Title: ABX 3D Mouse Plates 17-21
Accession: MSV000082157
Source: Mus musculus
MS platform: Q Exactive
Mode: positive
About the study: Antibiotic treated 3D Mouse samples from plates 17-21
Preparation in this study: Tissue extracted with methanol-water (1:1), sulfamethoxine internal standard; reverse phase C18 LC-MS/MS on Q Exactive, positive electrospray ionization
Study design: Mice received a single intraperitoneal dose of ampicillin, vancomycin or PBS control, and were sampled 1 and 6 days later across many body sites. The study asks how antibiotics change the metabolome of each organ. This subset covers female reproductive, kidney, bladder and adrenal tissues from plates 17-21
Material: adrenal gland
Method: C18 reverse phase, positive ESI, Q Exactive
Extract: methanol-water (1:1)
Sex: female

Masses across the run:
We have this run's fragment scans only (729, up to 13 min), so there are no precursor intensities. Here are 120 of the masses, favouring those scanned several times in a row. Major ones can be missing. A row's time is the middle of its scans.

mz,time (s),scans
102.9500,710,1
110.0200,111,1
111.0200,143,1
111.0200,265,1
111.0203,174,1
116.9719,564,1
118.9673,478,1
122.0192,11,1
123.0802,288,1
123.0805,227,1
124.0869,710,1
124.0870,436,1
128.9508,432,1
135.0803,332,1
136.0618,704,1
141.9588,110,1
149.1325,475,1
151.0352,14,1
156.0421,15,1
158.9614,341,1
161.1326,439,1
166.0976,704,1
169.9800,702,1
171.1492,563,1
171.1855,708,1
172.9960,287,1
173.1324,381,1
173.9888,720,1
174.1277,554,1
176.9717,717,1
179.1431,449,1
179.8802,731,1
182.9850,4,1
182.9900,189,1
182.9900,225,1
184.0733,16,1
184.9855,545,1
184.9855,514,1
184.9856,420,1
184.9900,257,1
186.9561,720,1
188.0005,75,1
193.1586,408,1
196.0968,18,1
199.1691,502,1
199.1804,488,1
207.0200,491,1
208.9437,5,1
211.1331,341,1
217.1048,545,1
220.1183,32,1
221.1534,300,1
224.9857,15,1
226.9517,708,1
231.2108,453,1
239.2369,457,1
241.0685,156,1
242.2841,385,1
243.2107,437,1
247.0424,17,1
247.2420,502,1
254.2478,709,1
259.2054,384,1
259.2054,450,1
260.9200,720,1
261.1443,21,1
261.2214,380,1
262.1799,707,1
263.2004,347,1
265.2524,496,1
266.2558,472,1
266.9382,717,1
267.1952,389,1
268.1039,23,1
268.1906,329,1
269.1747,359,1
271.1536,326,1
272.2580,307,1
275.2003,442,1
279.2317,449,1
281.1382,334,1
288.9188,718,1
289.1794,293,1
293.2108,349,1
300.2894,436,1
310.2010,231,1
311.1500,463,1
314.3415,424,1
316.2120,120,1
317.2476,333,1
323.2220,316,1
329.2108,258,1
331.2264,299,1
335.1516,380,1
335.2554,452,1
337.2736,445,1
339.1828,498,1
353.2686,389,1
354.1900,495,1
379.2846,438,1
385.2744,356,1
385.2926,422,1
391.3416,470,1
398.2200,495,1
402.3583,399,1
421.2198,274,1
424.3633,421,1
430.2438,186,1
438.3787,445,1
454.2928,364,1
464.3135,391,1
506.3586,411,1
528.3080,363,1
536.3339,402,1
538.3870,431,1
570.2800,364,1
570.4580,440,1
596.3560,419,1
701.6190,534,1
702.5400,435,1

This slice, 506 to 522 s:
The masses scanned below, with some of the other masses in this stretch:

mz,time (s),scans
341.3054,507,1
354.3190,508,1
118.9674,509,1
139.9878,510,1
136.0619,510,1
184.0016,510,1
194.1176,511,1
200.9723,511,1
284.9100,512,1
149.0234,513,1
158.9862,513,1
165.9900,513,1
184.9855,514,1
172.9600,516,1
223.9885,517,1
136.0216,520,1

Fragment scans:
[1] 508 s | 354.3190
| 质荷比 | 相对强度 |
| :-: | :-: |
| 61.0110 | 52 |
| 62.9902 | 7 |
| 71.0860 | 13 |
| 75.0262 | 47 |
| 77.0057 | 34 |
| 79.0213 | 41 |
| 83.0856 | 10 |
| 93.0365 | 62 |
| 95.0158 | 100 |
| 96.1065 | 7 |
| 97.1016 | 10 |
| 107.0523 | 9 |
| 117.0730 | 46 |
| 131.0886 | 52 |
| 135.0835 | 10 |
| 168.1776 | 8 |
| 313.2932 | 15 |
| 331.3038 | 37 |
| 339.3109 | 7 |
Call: Low-mass fragments fit 97.1016 C7H13+, 83.0856 C6H11+, 71.0860 C5H11+.

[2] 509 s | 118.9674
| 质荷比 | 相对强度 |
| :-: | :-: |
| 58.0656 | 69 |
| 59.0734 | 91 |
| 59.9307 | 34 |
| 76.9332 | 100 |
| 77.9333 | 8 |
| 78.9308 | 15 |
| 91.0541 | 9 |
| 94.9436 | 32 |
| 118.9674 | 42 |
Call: Likely inorganic or metal-containing ion.

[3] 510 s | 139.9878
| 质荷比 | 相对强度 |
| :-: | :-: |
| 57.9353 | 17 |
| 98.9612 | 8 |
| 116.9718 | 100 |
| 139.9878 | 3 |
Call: Likely inorganic or metal-containing ion.

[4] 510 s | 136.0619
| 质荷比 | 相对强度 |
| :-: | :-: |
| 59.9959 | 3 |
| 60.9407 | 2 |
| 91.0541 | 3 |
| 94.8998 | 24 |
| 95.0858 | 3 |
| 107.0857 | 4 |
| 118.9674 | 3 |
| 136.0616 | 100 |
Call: Best ion formula, uncertain: C5H6N5+. A better scan would help confirm this.

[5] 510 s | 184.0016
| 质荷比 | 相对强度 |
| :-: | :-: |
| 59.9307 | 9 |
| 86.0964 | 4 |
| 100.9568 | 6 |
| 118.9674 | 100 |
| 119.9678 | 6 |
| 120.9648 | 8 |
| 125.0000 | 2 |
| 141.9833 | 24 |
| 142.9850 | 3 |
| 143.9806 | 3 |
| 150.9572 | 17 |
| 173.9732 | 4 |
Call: Likely inorganic or metal-containing ion.

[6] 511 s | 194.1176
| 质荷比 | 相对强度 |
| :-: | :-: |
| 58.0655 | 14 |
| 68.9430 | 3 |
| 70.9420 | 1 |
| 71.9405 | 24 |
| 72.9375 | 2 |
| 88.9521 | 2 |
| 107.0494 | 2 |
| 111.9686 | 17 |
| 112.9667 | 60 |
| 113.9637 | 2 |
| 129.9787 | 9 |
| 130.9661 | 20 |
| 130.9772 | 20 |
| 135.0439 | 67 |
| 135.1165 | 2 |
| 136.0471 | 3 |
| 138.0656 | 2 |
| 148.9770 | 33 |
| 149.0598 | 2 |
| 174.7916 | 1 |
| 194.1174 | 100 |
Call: Best ion formula, uncertain: C11H16NO2+.

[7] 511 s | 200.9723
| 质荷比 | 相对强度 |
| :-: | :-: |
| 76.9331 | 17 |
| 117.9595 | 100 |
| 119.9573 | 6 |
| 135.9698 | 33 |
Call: Likely inorganic or metal-containing ion.

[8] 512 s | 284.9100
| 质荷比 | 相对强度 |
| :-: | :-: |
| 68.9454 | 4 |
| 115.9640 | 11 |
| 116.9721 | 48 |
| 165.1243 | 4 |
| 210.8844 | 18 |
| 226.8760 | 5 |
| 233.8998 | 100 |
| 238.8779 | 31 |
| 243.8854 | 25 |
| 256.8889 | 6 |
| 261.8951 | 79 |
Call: Likely inorganic or metal-containing ion.

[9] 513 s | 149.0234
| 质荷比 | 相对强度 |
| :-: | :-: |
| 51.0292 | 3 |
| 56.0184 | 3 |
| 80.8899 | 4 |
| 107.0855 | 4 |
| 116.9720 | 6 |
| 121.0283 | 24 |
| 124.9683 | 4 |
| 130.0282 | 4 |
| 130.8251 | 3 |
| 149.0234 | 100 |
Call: Best ion formula, uncertain: C8H5O3+.

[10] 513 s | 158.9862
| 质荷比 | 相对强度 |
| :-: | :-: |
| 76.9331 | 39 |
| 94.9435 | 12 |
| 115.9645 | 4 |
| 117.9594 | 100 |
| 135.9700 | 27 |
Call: Likely inorganic or metal-containing ion.

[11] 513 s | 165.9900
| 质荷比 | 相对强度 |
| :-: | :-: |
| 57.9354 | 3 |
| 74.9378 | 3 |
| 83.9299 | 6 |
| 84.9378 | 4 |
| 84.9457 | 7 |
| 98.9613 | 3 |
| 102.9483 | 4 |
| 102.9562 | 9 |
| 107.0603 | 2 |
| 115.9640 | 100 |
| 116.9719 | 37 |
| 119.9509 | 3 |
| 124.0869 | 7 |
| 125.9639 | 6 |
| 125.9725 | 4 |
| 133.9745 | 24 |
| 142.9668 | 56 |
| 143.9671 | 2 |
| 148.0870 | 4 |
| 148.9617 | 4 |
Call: Likely inorganic or metal-containing ion.

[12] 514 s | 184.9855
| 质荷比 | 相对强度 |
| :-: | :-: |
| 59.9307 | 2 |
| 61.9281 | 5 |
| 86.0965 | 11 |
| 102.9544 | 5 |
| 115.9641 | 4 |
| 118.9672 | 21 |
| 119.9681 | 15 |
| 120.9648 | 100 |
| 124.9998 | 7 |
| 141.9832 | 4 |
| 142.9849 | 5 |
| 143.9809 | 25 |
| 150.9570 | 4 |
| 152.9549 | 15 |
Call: Likely inorganic or metal-containing ion.

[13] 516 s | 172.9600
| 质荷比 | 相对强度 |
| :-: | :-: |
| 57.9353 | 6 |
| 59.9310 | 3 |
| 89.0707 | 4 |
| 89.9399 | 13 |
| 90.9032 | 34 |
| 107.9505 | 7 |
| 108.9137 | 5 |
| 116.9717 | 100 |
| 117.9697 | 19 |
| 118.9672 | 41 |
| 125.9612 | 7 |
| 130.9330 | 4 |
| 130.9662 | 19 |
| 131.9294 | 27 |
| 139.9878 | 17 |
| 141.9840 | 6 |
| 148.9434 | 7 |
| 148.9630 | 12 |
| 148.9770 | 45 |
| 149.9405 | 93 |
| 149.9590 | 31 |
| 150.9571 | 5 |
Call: Likely inorganic or metal-containing ion.

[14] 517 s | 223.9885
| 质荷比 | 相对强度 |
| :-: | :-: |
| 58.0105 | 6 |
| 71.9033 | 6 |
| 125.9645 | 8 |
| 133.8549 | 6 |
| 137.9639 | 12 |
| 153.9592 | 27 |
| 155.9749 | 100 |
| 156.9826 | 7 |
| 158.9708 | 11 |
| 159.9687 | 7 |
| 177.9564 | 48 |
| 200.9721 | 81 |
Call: Likely inorganic or metal-containing ion.

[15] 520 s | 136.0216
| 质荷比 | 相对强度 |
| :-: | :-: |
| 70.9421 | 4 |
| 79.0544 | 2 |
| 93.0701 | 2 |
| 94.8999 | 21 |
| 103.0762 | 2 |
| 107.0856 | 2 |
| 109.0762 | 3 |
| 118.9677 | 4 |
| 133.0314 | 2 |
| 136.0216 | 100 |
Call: Likely inorganic or metal-containing ion. A better scan would help confirm this.

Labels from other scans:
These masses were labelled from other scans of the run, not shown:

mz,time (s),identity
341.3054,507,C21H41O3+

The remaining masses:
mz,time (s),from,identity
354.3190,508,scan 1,no label
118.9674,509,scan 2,probably an inorganic or metal-containing ion
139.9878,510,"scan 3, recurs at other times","probably an inorganic or metal-containing ion (perhaps background, or a peak's tail)"
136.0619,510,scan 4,tentatively C5H6N5+
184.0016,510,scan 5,probably an inorganic or metal-containing ion
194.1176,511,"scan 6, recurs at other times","tentatively C11H16NO2+ (perhaps background, or a peak's tail)"
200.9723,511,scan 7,probably an inorganic or metal-containing ion
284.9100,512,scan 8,probably an inorganic or metal-containing ion
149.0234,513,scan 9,tentatively C8H5O3+
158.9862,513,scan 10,probably an inorganic or metal-containing ion
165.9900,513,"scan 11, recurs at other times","probably an inorganic or metal-containing ion (perhaps background, or a peak's tail)"
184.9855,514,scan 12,probably an inorganic or metal-containing ion
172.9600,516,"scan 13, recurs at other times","probably an inorganic or metal-containing ion (perhaps background, or a peak's tail)"
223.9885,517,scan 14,probably an inorganic or metal-containing ion
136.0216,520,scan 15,probably an inorganic or metal-containing ion